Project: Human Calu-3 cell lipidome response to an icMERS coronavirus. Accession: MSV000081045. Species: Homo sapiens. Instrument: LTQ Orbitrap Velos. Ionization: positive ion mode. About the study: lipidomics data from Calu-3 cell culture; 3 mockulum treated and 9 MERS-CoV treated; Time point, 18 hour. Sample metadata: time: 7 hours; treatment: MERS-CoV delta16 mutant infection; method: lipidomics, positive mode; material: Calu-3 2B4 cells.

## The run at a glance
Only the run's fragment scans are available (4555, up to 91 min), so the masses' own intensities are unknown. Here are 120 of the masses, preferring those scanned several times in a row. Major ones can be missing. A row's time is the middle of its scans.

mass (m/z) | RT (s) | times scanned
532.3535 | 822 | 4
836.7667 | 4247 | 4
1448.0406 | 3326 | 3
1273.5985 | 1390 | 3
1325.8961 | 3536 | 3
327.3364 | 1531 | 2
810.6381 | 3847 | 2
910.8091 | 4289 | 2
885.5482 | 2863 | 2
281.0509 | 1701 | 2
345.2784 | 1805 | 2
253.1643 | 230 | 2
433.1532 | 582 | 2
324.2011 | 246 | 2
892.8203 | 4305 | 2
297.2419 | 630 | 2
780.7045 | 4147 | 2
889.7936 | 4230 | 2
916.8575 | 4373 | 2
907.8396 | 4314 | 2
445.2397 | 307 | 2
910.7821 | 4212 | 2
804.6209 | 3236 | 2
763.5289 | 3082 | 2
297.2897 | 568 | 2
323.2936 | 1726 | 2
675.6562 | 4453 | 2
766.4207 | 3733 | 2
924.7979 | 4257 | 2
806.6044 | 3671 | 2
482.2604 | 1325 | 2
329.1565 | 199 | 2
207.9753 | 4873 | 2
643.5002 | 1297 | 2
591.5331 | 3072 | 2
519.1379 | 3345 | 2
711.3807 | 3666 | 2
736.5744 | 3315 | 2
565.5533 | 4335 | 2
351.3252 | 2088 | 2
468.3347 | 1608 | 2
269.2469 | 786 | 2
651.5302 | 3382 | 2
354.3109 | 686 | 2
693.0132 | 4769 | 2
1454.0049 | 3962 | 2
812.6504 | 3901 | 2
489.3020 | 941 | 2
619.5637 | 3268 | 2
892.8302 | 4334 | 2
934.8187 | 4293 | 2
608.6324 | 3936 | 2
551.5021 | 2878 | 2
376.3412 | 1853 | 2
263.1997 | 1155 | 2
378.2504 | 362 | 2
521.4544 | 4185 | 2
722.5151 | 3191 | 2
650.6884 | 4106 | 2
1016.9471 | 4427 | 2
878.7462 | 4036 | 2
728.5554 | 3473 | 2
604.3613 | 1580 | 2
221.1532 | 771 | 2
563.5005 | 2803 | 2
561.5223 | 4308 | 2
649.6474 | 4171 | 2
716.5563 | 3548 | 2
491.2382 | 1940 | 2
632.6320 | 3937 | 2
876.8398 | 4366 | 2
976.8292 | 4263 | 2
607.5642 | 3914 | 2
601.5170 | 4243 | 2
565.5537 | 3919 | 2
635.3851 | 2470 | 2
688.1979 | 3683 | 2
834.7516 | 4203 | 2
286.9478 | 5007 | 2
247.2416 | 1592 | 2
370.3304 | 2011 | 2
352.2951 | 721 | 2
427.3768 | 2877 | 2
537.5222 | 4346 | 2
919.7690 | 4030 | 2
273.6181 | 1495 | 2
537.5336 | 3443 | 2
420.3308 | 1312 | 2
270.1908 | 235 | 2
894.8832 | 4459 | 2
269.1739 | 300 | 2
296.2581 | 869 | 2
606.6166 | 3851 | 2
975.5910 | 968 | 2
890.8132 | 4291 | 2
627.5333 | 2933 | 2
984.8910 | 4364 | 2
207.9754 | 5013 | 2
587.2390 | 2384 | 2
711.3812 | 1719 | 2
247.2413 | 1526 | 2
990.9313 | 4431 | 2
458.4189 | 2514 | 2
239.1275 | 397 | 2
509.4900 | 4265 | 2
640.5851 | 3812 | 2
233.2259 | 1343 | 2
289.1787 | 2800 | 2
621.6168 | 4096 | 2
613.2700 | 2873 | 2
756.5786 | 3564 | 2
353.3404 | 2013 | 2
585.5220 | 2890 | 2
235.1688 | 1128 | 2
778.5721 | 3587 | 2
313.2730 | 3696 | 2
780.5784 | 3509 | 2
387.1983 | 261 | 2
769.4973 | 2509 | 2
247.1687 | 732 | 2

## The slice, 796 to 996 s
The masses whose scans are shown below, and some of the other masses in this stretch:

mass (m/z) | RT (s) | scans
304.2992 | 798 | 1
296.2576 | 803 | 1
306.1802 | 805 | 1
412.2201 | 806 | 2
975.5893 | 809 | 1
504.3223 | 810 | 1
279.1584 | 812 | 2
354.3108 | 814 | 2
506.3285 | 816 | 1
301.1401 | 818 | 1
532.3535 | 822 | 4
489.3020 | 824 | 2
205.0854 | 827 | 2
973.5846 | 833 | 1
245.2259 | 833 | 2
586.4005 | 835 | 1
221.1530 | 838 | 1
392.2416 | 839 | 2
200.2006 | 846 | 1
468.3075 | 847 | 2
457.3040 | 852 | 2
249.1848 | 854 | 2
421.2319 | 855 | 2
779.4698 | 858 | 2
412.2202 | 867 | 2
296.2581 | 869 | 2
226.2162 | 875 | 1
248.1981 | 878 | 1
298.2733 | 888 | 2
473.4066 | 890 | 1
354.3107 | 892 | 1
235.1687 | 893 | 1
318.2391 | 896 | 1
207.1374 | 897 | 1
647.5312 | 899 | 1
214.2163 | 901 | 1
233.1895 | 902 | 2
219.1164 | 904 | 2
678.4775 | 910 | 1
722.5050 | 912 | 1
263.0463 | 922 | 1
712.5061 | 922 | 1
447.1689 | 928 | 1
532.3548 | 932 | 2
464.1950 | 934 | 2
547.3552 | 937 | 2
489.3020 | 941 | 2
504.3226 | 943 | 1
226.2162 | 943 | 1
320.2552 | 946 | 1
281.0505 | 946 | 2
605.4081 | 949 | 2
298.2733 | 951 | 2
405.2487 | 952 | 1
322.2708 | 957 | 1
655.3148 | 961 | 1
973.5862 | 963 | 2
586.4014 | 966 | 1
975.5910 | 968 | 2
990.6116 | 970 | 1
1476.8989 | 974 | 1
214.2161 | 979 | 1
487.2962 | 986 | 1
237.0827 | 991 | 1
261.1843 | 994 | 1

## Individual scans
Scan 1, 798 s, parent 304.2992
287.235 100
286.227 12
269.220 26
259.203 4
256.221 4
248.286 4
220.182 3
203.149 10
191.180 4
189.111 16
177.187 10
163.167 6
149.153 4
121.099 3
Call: Best ion formula, uncertain: C21H38N+. This scan alone may not settle the call. Much of the strong signal is not assigned to this ion.

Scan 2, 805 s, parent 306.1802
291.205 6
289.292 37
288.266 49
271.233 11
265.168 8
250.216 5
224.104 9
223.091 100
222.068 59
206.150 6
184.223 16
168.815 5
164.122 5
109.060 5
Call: Best ion formula, uncertain: C16H24N3O3+. This scan alone may not settle the call.

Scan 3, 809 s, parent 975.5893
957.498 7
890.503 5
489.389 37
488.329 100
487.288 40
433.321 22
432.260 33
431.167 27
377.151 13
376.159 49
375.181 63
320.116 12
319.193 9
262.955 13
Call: Best ion formula, uncertain: C58H87O8P2+. What was isolated is the M+2 isotope of that ion. Confidence 0.57.

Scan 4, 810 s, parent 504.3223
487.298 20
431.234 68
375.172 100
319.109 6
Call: Best ion formula, uncertain: C29H47NO4P+. Confidence 0.59.
Peak assignments:
  319.109: C17H20O4P+
  375.172: C21H28O4P+
  431.234: C25H36O4P+ (C4H11N lost)
  487.298: C29H44O4P+ (NH3 lost)
Candidates for C29H43O4P [M+NH4]+, with the chance of each:
  CC(C)(C)c1cc2c(c(C(C)(C)C)c1)OP(=O)(O)Oc1c(cc(C(C)(C)C)cc1C(C)(C)C)C2 47%
  none of these 53%

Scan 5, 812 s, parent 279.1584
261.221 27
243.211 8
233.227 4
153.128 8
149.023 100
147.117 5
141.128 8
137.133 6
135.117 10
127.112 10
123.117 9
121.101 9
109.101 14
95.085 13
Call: Likely formula C16H22O4 ([M+H]+, ion C16H23O4+). This scan alone may not settle the call. Confidence 0.92.
Peak assignments:
  95.085: C7H11+
  109.101: C8H13+
  121.101: C9H13+
  123.117: C9H15+
  127.112: C8H15O+
  135.117: C10H15+
  137.133: C10H17+
  141.128: C9H17O+
  147.117: C11H15+
  149.023: C8H5O3+
  153.128: C10H17O+
Candidates for C16H22O4 [M+H]+, with the chance of each:
  Dibutyl phthalate, CCCCOC(=O)c1ccccc1C(=O)OCCCC 18%
  Diisobutyl phthalate, CC(C)COC(=O)c1ccccc1C(=O)OCC(C)C 10%
  MEHP, CCCCC(CC)COC(=O)c1ccccc1C(=O)O 5%
  Octyl hydrogen phthalate, CCCCCCCCOC(=O)c1ccccc1C(=O)O 4%
  none of these 63%

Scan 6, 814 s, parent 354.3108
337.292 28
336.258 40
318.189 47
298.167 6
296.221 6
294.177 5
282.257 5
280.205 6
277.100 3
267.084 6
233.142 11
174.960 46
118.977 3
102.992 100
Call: Reads as siloxane background ion. This scan alone may not settle the call. Confidence 0.93.

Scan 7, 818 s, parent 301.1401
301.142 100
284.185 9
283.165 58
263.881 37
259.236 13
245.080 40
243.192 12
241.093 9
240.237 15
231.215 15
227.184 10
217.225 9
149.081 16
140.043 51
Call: Best ion formula, uncertain: C16H22NaO4+.

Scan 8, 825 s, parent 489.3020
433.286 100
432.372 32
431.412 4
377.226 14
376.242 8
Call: Best ion formula, uncertain: C29H44O4P+. What was isolated is the M+2 isotope of that ion. Confidence 0.61.

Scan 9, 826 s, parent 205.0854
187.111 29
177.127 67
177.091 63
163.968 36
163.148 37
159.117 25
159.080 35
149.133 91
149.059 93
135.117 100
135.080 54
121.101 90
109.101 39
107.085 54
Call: Best ion formula, uncertain: C12H13O3+.

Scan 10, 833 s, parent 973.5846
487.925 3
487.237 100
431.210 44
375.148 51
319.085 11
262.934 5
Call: Best ion formula, uncertain: C58H87O8P2+. This scan alone may not settle the call. Confidence 0.81.
Peak assignments:
  375.148: C17H29O5P2+
  431.210: C21H37O5P2+
  487.237: C24H41O6P2+

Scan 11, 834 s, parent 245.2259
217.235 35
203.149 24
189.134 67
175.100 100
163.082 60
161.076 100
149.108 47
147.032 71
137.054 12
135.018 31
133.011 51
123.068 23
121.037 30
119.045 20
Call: Composition C18H29+; not identified further. This scan alone may not settle the call. Much of the strong signal is not assigned to this ion.

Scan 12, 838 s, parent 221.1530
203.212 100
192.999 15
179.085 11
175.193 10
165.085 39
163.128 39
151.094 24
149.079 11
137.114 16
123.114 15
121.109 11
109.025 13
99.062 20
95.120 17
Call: Best ion formula, uncertain: C14H21O2+. This scan alone may not settle the call. Much of the strong signal is not assigned to this ion.

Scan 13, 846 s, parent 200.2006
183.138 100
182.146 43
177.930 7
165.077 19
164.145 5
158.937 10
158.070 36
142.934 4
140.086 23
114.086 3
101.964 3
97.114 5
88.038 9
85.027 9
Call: Best ion formula, uncertain: C12H26NO+. Much of the strong signal is not assigned to this ion.

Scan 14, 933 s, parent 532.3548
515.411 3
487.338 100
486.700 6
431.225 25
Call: Candidate ion formulas, none certain: C38H46NO+ 0.37.

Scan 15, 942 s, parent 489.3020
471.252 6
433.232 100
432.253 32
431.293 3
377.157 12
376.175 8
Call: Best ion formula, uncertain: C29H44O4P+. What was isolated is the M+2 isotope of that ion.

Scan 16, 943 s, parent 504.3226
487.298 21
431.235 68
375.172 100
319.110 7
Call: Best ion formula, uncertain: C29H47NO4P+. Confidence 0.59.
Peak assignments:
  319.110: C17H20O4P+
  375.172: C21H28O4P+
  431.235: C25H36O4P+ (C4H11N lost)
  487.298: C29H44O4P+ (NH3 lost)
Candidates for C29H43O4P [M+NH4]+, with the chance of each:
  CC(C)(C)c1cc2c(c(C(C)(C)C)c1)OP(=O)(O)Oc1c(cc(C(C)(C)C)cc1C(C)(C)C)C2 47%
  none of these 53%

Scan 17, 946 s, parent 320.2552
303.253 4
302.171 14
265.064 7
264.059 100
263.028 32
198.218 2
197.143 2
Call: Composition C18H35NNaO2+; not identified further. Another ion of the same compound would help confirm this. Much of the strong signal is not assigned to this ion.

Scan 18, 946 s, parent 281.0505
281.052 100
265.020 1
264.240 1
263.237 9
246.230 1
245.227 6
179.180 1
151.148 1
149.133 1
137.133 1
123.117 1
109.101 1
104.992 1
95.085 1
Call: Not annotated.

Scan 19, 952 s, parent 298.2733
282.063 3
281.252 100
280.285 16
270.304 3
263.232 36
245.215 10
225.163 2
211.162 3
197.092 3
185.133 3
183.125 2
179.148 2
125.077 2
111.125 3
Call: Composition C18H36NO2+; not identified further. This scan alone may not settle the call. Much of the strong signal is not assigned to this ion.

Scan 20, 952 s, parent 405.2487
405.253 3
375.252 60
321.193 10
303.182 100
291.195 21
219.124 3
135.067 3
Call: Candidate ion formulas, none certain: C21H33N4O4+ 0.35.

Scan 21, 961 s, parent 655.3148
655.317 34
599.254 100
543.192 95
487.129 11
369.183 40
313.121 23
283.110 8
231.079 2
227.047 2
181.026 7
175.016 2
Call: Candidate ion formulas, none certain: C40H44N2NaO5+ 0.19. Neutral losses: C4H8 to 599.254.

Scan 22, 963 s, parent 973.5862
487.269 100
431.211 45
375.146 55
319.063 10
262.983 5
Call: Best ion formula, uncertain: C58H87O8P2+. This scan alone may not settle the call. Confidence 0.82.
Peak assignments:
  431.211: C21H37O5P2+

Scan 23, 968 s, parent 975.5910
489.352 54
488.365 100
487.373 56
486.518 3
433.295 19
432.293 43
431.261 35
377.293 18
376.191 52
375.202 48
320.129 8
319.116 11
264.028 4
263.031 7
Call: Best ion formula, uncertain: C58H87O8P2+. What was isolated is the M+2 isotope of that ion. Confidence 0.76.

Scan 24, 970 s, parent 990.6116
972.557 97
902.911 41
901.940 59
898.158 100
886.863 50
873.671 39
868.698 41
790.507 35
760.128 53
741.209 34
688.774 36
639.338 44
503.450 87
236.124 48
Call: Best ion formula, uncertain: C58H90NO8P2+. Another ion of the same compound would help confirm this.

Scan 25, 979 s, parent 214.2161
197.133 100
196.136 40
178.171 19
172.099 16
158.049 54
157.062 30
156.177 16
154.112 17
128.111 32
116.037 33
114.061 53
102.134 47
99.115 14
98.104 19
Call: Best ion formula, uncertain: C13H28NO+. Much of the strong signal is not assigned to this ion.

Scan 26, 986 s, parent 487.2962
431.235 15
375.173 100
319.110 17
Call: [M+H]+ of C29H43O4P; best candidate, uncertain: CC(C)(C)c1cc2c(c(C(C)(C)C)c1)OP(=O)(O)Oc1c(cc(C(C)(C)C)cc1C(C)(C)C)C2. Confidence 0.54. Class: Organic phosphoric acids and derivatives.
Peak assignments:
  319.110: C17H20O4P+
  375.173: C21H28O4P+
  431.235: C25H36O4P+ (C4H8 lost)
Candidates for C29H43O4P [M+H]+, with the chance of each:
  CC(C)(C)c1cc2c(c(C(C)(C)C)c1)OP(=O)(O)Oc1c(cc(C(C)(C)C)cc1C(C)(C)C)C2 54%
  CC(C)(C)c1ccc2c(C(C)(C)C)c1Cc1c(C(C)(C)C)ccc(c1C(C)(C)C)OP(=O)(O)O2 4%
  COP1(=O)Oc2c(cc(C(C)(C)C)cc2C(C)(C)C)-c2cc(C(C)(C)C)cc(C(C)(C)C)c2O1 4%
  CC(C)(C)c1cc2c(c(C(C)(C)C)c1)Cc1c(cc(C(C)(C)C)cc1C(C)(C)C)OP(=O)(O)O2 4%
  none of these 34%

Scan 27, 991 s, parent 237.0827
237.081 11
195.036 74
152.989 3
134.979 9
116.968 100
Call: Reads as inorganic or metal-containing ion. Confidence 0.93.

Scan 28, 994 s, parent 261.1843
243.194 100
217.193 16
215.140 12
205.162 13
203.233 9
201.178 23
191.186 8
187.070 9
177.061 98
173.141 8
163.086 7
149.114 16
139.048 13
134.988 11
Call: Best ion formula, uncertain: C17H25O2+. This scan alone may not settle the call. Much of the strong signal is not assigned to this ion.

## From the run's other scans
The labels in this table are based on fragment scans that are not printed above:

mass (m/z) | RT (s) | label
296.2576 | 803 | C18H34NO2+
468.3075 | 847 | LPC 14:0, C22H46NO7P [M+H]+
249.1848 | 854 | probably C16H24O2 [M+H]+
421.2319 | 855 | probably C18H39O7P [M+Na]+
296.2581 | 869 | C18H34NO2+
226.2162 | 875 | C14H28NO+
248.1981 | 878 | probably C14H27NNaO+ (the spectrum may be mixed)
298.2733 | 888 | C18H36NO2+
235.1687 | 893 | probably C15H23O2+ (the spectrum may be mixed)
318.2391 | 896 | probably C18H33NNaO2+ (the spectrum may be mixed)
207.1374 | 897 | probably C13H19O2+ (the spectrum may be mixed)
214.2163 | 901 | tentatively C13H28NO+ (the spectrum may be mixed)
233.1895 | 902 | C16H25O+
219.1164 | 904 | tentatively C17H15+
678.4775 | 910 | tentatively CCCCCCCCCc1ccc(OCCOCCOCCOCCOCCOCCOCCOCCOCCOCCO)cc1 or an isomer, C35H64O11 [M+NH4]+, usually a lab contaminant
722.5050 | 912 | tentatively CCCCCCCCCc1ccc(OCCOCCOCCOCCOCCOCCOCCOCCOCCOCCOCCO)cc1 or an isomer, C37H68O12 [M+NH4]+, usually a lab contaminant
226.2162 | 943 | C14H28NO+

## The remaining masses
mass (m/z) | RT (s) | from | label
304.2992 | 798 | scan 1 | tentatively C21H38N+ (the spectrum may be mixed)
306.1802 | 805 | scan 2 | tentatively C16H24N3O3+
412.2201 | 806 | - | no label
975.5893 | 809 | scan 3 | perhaps an isotope peak of C58H87O8P2+
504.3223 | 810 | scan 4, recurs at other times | tentatively C29H47NO4P+ (perhaps background, or a peak's tail)
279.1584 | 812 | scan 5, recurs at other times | probably C16H22O4 [M+H]+ (perhaps background, or a peak's tail)
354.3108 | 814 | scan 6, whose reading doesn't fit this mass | no label
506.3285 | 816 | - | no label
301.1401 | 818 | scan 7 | tentatively C16H22NaO4+
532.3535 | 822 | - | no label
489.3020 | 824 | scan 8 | perhaps an isotope peak of C29H44O4P+
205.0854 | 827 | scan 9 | tentatively C12H13O3+
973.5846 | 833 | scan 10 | tentatively C58H87O8P2+
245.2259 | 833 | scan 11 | probably C18H29+ (the spectrum may be mixed)
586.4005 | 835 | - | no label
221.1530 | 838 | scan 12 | tentatively C14H21O2+ (the spectrum may be mixed)
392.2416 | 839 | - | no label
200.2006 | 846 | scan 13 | tentatively C12H26NO+ (the spectrum may be mixed)
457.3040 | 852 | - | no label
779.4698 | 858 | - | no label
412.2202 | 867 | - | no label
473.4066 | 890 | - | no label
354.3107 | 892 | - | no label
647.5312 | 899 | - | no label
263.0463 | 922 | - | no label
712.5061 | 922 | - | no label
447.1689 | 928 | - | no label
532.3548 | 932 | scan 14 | no label
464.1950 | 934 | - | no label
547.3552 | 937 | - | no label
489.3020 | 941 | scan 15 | perhaps an isotope peak of C29H44O4P+
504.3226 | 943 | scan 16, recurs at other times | tentatively C29H47NO4P+ (perhaps background, or a peak's tail)
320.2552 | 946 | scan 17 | probably C18H35NNaO2+ (the spectrum may be mixed)
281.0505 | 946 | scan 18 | no label
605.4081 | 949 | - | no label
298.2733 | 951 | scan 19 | probably C18H36NO2+ (the spectrum may be mixed)
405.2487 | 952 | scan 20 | no label
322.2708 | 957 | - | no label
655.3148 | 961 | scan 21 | no label
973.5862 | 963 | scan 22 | tentatively C58H87O8P2+
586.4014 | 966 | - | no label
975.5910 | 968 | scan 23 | perhaps an isotope peak of C58H87O8P2+
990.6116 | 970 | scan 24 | tentatively C58H90NO8P2+
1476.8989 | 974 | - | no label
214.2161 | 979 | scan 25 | tentatively C13H28NO+ (the spectrum may be mixed)
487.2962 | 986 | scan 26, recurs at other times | tentatively CC(C)(C)c1cc2c(c(C(C)(C)C)c1)OP(=O)(O)Oc1c(cc(C(C)(C)C)cc1C(C)(C)C)C2, C29H43O4P [M+H]+, usually a lab contaminant (perhaps background, or a peak's tail)
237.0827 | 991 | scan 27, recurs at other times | probably an inorganic or metal-containing ion (perhaps background, or a peak's tail)
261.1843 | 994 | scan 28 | tentatively C17H25O2+ (the spectrum may be mixed)